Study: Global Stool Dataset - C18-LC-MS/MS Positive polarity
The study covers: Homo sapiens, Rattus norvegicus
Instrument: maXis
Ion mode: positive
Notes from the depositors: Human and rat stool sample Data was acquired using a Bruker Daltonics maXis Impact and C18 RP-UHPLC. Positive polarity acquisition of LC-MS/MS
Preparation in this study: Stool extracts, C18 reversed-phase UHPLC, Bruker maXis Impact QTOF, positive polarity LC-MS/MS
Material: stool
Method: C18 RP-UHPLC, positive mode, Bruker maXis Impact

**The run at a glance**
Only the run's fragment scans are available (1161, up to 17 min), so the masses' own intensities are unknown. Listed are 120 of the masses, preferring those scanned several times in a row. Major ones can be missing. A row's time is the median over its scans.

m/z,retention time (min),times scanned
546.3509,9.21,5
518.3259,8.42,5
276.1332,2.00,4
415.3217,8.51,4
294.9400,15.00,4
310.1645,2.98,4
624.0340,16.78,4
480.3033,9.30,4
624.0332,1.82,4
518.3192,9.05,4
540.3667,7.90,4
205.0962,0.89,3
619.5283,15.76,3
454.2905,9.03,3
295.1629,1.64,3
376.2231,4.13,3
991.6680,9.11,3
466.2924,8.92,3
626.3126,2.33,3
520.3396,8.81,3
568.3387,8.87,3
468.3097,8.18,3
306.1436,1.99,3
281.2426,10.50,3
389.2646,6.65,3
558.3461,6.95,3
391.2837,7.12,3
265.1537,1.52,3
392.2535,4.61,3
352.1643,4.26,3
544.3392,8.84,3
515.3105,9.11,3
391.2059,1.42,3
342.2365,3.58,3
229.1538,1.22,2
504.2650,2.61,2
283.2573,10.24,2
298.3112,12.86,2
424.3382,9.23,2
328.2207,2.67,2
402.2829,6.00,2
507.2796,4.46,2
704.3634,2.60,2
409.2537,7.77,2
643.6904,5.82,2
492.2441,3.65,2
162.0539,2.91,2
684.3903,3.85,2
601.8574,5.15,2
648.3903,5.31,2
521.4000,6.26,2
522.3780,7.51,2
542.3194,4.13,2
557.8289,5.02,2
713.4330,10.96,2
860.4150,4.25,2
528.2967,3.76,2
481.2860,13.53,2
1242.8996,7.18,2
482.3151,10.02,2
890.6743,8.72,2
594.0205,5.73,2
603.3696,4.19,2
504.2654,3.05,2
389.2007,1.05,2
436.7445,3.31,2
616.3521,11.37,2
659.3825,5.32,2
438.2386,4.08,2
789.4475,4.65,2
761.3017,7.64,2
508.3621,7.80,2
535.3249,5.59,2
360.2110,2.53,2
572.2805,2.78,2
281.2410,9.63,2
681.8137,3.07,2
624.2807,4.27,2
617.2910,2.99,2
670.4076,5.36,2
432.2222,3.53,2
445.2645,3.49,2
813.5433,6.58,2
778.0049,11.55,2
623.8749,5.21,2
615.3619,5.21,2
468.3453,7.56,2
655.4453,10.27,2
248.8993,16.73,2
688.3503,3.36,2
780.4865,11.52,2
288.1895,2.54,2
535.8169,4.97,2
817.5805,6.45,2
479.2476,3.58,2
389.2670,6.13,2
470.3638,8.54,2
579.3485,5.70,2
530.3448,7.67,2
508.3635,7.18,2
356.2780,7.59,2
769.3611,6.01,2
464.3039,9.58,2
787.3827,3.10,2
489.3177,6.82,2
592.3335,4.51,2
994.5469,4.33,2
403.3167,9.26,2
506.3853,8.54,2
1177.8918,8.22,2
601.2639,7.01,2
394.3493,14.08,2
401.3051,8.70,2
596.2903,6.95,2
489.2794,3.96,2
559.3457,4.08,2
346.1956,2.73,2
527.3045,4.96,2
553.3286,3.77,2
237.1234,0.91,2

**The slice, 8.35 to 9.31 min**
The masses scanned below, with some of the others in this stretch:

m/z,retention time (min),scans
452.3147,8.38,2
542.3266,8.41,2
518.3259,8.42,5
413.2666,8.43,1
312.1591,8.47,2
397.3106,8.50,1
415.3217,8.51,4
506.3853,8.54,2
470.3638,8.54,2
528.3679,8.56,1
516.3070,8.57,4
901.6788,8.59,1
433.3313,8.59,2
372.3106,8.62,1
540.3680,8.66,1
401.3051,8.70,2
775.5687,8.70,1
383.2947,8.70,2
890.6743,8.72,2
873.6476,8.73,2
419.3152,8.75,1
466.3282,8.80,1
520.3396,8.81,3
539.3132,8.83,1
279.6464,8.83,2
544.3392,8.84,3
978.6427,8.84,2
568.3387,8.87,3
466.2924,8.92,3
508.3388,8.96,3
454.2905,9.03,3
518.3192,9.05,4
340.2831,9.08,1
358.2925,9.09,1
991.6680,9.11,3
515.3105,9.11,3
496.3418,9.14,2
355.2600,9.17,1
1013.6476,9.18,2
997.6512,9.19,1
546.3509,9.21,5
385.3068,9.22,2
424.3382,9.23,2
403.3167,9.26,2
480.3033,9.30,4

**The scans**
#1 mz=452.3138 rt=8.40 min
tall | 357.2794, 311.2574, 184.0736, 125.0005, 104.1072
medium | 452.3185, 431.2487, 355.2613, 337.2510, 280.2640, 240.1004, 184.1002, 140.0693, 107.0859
Tentatively the lipid LPC O-14:1 (C22H46NO6P, [M+H]+).
Peak assignments: 104.1072 C5H14NO+ | 107.0859 C8H11+ | 125.0005 C2H6O4P+ | 140.0693 C7H10NO2+ | 280.2640 C18H34NO+ | 311.2574 C19H35O3+ | 337.2510 C17H38O4P+ | 355.2613 C17H40O5P+

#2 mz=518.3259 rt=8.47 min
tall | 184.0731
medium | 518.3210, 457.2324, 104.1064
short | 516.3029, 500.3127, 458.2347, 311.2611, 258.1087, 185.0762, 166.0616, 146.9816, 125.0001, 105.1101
Probably LPC 18:3, C26H48NO7P, as [M+H]+.
Peak assignments: 104.1064 C5H14NO+ | 125.0001 C2H6O4P+ | 500.3127 C26H47NO6P+ | 518.3210 precursor

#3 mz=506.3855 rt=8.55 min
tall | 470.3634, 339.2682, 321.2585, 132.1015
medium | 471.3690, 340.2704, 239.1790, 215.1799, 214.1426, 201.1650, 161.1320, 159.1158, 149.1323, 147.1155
[M+H]+ of C30H51NO5; probably leucinodeoxycholic acid, CC(C)CC(NC(=O)CCC(C)C1CCC2C3CCC4CC(O)CCC4(C)C3CC(O)C12C)C(=O)O or a near isomer.
Peak assignments: 132.1015 C6H14NO2+ | 147.1155 C11H15+ | 149.1323 C11H17+ | 159.1158 C12H15+ | 161.1320 C12H17+ | 201.1650 C15H21+ | 214.1426 C11H20NO3+ | 215.1799 C16H23+ | 239.1790 C18H23+ | 470.3634 C30H48NO3+

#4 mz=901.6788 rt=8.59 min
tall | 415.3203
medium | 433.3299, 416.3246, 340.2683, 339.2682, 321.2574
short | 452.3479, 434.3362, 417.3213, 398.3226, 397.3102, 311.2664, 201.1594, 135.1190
Best ion formula, uncertain: C54H93O10+.
Peak assignments: 321.2574 C24H33+ | 339.2682 C24H35O+ | 397.3102 C27H41O2+ | 415.3203 C27H43O3+ | 417.3213 C23H45O6+ | 433.3299 C27H45O4+

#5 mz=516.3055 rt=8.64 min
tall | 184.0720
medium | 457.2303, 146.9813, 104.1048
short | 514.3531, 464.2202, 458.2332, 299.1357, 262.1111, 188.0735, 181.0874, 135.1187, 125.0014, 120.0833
Best ion formula, uncertain: C26H47NO7P+.
Peak assignments: 104.1048 C5H14NO+ | 184.0720 C5H15NO4P+ | 457.2303 C23H38O7P+

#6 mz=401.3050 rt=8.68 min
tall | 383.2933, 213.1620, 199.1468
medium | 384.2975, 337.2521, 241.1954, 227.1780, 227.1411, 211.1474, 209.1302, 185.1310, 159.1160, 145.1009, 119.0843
Ion formula C26H41O3+; adduct and structure open.
Peak assignments: 119.0843 C9H11+ | 145.1009 C11H13+ | 159.1160 C12H15+ | 185.1310 C14H17+ | 199.1468 C15H19+ | 209.1302 C16H17+ | 211.1474 C16H19+ | 213.1620 C16H21+ | 227.1411 C16H19O+ | 227.1780 C17H23+ | 241.1954 C18H25+ | 337.2521 C24H33O+ | 383.2933 C26H39O2+

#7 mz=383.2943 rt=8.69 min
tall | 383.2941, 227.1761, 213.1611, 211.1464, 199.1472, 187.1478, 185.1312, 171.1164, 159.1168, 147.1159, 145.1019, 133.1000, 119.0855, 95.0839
Best ion formula, uncertain: C26H39O2+.
Peak assignments: 95.0839 C7H11+ | 119.0855 C9H11+ | 133.1000 C10H13+ | 145.1019 C11H13+ | 147.1159 C11H15+ | 159.1168 C12H15+ | 171.1164 C13H15+ | 185.1312 C14H17+ | 187.1478 C14H19+ | 199.1472 C15H19+ | 211.1464 C16H19+ | 213.1611 C16H21+ | 227.1761 C17H23+ | 383.2941 precursor

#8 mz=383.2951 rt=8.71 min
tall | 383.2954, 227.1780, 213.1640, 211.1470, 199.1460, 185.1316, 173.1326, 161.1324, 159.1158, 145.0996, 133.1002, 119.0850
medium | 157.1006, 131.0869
Best ion formula, uncertain: C26H39O2+.
Peak assignments: 119.0850 C9H11+ | 133.1002 C10H13+ | 145.0996 C11H13+ | 157.1006 C12H13+ | 159.1158 C12H15+ | 161.1324 C12H17+ | 173.1326 C13H17+ | 185.1316 C14H17+ | 199.1460 C15H19+ | 211.1470 C16H19+ | 213.1640 C16H21+ | 227.1780 C17H23+ | 383.2954 precursor
Possible structures for C26H38O2 [M+H]+ (probability): Quingestrone, CC(=O)C1CCC2C3CC=C4C=C(OC5CCCC5)CCC4(C)C3CCC12C 0.10 | none of these 0.90

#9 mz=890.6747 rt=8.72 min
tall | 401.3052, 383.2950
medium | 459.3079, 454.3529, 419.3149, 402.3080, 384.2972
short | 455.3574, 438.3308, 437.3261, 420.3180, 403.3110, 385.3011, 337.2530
Best ion formula, uncertain: C52H92NO10+. This ion alone may not settle the call.
Peak assignments: 337.2530 C24H33O+ | 383.2950 C26H39O2+ | 401.3052 C26H41O3+ | 419.3149 C26H43O4+ | 437.3261 C26H45O5+ | 454.3529 C26H48NO5+ | 459.3079 C28H43O5+

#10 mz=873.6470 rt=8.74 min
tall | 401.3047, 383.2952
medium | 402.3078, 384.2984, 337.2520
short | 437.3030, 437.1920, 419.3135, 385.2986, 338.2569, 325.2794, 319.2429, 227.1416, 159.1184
Ion formula C52H89O10+; adduct and structure open.
Peak assignments: 227.1416 C16H19O+ | 319.2429 C24H31+ | 337.2520 C24H33O+ | 383.2952 C26H39O2+ | 401.3047 C26H41O3+ | 419.3135 C26H43O4+ | 437.3030 C29H41O3+

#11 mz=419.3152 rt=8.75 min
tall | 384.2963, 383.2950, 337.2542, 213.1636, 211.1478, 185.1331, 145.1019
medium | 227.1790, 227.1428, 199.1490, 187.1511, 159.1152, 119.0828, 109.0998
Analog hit: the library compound | COC(=O)CCC(C)C1CC(O)C2C3C(O)CC4CC(O)CCC4(C)C3CCC12C | [M+H-H2O]+ | delta +14.0157 | +CH2. Ion formula C26H43O4+. Most simply one more CH2 (methylated form or homolog), position undetermined. The formula is firmer than the structure.
Peak assignments: 109.0998 C8H13+ | 145.1019 C11H13+ | 159.1152 C12H15+ | 185.1331 C14H17+ | 199.1490 C15H19+ | 211.1478 C16H19+ | 213.1636 C16H21+ | 227.1428 C16H19O+ | 227.1790 C17H23+ | 337.2542 C24H33O+ | 383.2950 C26H39O2+

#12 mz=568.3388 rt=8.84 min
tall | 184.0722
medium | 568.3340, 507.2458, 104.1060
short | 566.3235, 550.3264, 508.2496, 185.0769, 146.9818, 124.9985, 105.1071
Probably LPC 22:6, C30H50NO7P, as [M+H]+.
Peak assignments: 104.1060 C5H14NO+ | 124.9985 C2H6O4P+ | 184.0722 C5H15NO4P+ | 568.3340 precursor

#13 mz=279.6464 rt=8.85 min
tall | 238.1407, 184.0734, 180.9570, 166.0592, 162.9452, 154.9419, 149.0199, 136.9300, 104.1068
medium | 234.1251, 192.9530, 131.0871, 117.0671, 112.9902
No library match. No formula scored well.

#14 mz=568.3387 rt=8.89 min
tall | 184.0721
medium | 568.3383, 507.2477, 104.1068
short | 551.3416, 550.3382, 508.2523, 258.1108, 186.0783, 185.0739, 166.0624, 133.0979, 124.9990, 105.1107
Probably LPC 22:6, C30H50NO7P, as [M+H]+.
Peak assignments: 104.1068 C5H14NO+ | 124.9990 C2H6O4P+ | 184.0721 C5H15NO4P+ | 568.3383 precursor

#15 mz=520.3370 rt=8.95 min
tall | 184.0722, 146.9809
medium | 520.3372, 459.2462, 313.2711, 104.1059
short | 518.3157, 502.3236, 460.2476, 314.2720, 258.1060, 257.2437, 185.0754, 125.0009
Tentatively the lipid LPC 18:2 (C26H50NO7P, [M+H]+).
Peak assignments: 104.1059 C5H14NO+ | 125.0009 C2H6O4P+ | 184.0722 C5H15NO4P+ | 257.2437 C16H33O2+ | 313.2711 C19H37O3+ | 502.3236 C26H49NO6P+ | 520.3372 precursor

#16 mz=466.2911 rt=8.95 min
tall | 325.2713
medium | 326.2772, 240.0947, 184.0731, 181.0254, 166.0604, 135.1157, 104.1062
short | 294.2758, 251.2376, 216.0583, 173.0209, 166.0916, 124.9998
Ion formula C22H45NO7P+; adduct and structure open.
Peak assignments: 104.1062 C5H14NO+ | 124.9998 C2H6O4P+ | 135.1157 C10H15+ | 166.0604 C5H13NO3P+ | 181.0254 C5H10O5P+ | 251.2376 C17H31O+ | 294.2758 C19H36NO+ | 325.2713 C20H37O3+

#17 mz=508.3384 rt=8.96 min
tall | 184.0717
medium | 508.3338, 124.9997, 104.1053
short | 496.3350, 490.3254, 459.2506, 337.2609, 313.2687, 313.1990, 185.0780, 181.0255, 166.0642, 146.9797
Probably LPC 17:1 or its isomer PC O-17:1, C25H50NO7P, as [M+H]+.
Peak assignments: 104.1053 C5H14NO+ | 124.9997 C2H6O4P+ | 184.0717 C5H15NO4P+ | 490.3254 C25H49NO6P+ | 508.3338 precursor

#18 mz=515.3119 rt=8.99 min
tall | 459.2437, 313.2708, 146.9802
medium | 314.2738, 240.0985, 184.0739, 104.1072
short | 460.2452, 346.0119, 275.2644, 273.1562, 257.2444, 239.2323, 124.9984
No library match. Candidate ion formulas, none certain: C29H43N2O6+ 0.11. Precursor loses C4H8 to 459.2437. Fragments with one fitting formula: 104.1072 C5H14NO+.

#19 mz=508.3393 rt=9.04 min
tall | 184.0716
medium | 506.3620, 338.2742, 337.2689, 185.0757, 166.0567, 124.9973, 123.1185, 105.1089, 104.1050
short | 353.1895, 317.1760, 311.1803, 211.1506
Probably LPC 17:1, C25H50NO7P, as [M+H]+.
Peak assignments: 104.1050 C5H14NO+ | 184.0716 C5H15NO4P+ | 337.2689 C21H37O3+

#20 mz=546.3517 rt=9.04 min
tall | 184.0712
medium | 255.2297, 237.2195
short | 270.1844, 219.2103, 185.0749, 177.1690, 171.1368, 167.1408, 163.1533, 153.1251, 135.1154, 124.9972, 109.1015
Best ion formula, uncertain: C28H53NO7P+. Likely class: Glycerophospholipids.
Peak assignments: 135.1154 C10H15+ | 184.0712 C5H15NO4P+ | 219.2103 C16H27+ | 237.2195 C16H29O+ | 255.2297 C16H31O2+

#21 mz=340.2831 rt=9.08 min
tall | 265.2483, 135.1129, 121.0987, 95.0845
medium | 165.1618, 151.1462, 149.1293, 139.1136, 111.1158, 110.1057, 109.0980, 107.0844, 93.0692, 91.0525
Likely formula C20H37NO3 ([M+H]+, ion C20H38NO3+). Much of the strong signal is not assigned to this ion.

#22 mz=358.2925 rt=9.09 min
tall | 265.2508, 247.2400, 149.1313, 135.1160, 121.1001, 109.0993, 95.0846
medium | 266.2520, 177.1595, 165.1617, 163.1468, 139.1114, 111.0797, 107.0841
Best ion formula, uncertain: C20H40NO4+.
Peak assignments: 95.0846 C7H11+ | 107.0841 C8H11+ | 109.0993 C8H13+ | 111.0797 C7H11O+ | 121.1001 C9H13+ | 135.1160 C10H15+ | 139.1114 C9H15O+ | 149.1313 C11H17+ | 163.1468 C12H19+ | 165.1617 C12H21+ | 247.2400 C18H31+ | 265.2508 C18H33O+

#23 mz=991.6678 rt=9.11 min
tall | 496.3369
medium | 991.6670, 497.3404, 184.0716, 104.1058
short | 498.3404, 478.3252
Ion formula C48H101N2O14P2+; adduct and structure open. Likely class: Glycerophospholipids.
Peak assignments: 104.1058 C5H14NO+ | 184.0716 C5H15NO4P+ | 991.6670 precursor

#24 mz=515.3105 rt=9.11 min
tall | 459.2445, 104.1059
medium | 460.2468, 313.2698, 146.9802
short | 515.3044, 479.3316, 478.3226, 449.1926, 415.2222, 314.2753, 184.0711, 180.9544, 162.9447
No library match. No formula scored well. Precursor loses C4H8 to 459.2445. Fragments with one fitting formula: 104.1059 C5H14NO+.

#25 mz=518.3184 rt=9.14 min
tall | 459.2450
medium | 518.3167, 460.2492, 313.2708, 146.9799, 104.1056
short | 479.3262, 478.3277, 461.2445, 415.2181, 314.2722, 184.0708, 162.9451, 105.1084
Lipid LPC 16:0 (C24H50NO7P, [M+Na]+); chains and positions are not fixed.
Peak assignments: 104.1056 C5H14NO+ | 146.9799 C2H5NaO4P+ | 313.2708 C19H37O3+ | 459.2450 C21H41NaO7P+ | 518.3167 precursor

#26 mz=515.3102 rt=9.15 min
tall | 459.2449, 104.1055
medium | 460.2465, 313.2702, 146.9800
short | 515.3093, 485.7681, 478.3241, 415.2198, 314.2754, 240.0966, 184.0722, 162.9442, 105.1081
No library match. No formula scored well. Precursor loses C4H8 to 459.2449. Fragments with one fitting formula: 104.1055 C5H14NO+.

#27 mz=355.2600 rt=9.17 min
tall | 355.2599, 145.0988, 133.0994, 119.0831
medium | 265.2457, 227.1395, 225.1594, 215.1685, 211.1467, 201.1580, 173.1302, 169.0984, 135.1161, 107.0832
Best ion formula, uncertain: C24H35O2+. Much of the strong signal is not assigned to this ion.

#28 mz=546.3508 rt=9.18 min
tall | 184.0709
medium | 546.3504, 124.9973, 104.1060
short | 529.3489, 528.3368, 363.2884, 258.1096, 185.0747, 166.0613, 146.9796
Probably LPC 20:3, C28H52NO7P, as [M+H]+.
Peak assignments: 104.1060 C5H14NO+ | 166.0613 C5H13NO3P+ | 184.0709 C5H15NO4P+ | 528.3368 C28H51NO6P+ | 546.3504 precursor

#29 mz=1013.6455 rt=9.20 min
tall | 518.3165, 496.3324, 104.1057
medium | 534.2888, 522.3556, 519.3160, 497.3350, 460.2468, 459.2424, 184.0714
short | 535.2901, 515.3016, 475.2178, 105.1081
Best ion formula, uncertain: C48H100N2NaO14P2+. This ion alone may not settle the call.
Peak assignments: 104.1057 C5H14NO+

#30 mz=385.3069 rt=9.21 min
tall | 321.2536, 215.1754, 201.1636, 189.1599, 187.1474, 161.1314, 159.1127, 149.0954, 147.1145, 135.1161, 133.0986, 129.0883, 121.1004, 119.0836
Best ion formula, uncertain: C26H41O2+.
Peak assignments: 119.0836 C9H11+ | 121.1004 C9H13+ | 135.1161 C10H15+ | 147.1145 C11H15+ | 149.0954 C10H13O+ | 161.1314 C12H17+ | 187.1474 C14H19+ | 201.1636 C15H21+ | 321.2536 C24H33+

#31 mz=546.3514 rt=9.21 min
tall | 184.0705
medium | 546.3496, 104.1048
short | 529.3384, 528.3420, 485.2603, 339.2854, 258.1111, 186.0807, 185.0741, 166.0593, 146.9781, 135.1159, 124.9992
Probably LPC 20:3, C28H52NO7P, as [M+H]+.
Peak assignments: 104.1048 C5H14NO+ | 124.9992 C2H6O4P+ | 184.0705 C5H15NO4P+ | 339.2854 C21H39O3+ | 528.3420 C28H51NO6P+ | 546.3496 precursor

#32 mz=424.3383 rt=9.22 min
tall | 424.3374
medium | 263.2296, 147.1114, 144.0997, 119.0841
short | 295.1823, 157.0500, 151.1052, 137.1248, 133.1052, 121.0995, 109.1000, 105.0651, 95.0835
Best ion formula, uncertain: C25H46NO4+. A better scan would help confirm this.

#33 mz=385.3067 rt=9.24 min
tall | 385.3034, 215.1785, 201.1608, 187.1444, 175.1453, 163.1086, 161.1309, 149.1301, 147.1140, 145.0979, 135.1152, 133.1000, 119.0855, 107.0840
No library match. Candidate ion formulas, none certain: C21H41N2O4+ 0.47. Fragments with one fitting formula: 119.0855 C9H11+.

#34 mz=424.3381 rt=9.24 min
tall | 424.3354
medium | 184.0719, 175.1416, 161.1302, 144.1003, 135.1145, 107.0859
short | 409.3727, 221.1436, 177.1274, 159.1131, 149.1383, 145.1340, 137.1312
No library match. No formula scored well. Fragments with one fitting formula: 149.1383 C5H17N4O+, 107.0859 C8H11+.

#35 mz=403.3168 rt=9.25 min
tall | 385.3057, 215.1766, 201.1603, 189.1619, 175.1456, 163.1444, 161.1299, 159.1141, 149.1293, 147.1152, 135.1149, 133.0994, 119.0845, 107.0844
Best ion formula, uncertain: C26H43O3+. Likely class: Steroids and steroid derivatives.
Peak assignments: 107.0844 C8H11+ | 119.0845 C9H11+ | 133.0994 C10H13+ | 135.1149 C10H15+ | 147.1152 C11H15+ | 175.1456 C13H19+ | 189.1619 C14H21+ | 215.1766 C16H23+ | 385.3057 C26H41O2+

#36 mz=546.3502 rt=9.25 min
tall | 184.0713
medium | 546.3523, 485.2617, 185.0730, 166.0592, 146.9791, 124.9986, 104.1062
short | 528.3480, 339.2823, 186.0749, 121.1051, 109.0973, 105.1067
Tentatively the lipid LPC 20:3 (C28H52NO7P, [M+H]+).
Peak assignments: 104.1062 C5H14NO+ | 124.9986 C2H6O4P+ | 184.0713 C5H15NO4P+ | 528.3480 C28H51NO6P+ | 546.3523 precursor

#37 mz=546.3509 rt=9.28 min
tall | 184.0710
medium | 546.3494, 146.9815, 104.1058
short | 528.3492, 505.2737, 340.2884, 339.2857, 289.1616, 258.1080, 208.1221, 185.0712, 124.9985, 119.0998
Tentatively the lipid LPC 20:3 (C28H52NO7P, [M+H]+).
Peak assignments: 104.1058 C5H14NO+ | 124.9985 C2H6O4P+ | 184.0710 C5H15NO4P+ | 258.1080 C8H21NO6P+ | 339.2857 C21H39O3+ | 546.3494 precursor

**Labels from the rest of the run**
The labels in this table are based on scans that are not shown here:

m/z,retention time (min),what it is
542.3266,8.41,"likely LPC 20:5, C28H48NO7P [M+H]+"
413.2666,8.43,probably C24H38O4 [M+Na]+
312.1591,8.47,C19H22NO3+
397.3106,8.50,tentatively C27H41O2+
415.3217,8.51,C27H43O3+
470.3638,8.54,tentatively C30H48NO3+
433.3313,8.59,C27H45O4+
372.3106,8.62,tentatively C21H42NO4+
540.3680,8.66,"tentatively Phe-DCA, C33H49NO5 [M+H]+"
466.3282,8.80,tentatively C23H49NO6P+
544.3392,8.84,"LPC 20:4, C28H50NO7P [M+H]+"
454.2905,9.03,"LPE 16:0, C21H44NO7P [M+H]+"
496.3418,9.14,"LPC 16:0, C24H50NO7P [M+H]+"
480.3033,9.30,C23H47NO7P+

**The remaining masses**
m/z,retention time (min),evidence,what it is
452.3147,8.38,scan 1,"tentatively LPC O-14:1, C22H46NO6P [M+H]+"
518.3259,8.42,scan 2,"likely LPC 18:3, C26H48NO7P [M+H]+"
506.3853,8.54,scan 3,"likely leucinodeoxycholic acid or an isomer, C30H51NO5 [M+H]+"
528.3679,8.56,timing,probably [M+Na]+ of the molecule that gives 506.3853 (likely leucinodeoxycholic acid or an isomer)
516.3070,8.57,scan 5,tentatively C26H47NO7P+
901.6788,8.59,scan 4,tentatively C54H93O10+
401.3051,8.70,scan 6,C26H41O3+
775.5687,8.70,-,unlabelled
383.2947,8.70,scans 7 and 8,tentatively C26H39O2+
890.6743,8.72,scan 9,tentatively C52H92NO10+
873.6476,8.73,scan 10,C52H89O10+
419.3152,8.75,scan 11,C26H43O4+
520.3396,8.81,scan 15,"tentatively LPC 18:2, C26H50NO7P [M+H]+"
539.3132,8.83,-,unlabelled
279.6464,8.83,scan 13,unlabelled
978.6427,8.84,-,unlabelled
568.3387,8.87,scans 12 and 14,"likely LPC 22:6, C30H50NO7P [M+H]+"
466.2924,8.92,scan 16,C22H45NO7P+
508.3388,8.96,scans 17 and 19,"likely LPC 17:1 or its isomer PC O-17:1, C25H50NO7P [M+H]+"
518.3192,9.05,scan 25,"LPC 16:0, C24H50NO7P [M+Na]+"
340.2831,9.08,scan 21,probably C20H37NO3 [M+H]+ (the spectrum may be mixed)
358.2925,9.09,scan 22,tentatively C20H40NO4+
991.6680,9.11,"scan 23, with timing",probably [2M+H]+ of the molecule that gives 518.3192 (LPC 16:0)
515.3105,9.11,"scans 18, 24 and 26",unlabelled
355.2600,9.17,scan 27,tentatively C24H35O2+ (the spectrum may be mixed)
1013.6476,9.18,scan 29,tentatively C48H100N2NaO14P2+
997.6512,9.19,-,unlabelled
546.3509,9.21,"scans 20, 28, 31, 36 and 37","likely LPC 20:3, C28H52NO7P [M+H]+"
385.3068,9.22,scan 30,tentatively C26H41O2+
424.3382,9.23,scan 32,tentatively C25H46NO4+
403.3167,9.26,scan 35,tentatively C26H43O3+

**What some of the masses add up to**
- At 8.54 min, 2 masses probably come from one molecule, likely leucinodeoxycholic acid or an isomer (C30H51NO5): 506.3853 [M+H]+ and 528.3679 [M+Na]+.
- At 9.05 min, 2 masses probably come from one molecule, LPC 16:0 (C24H50NO7P): 518.3192 [M+Na]+ and 991.6680 [2M+H]+.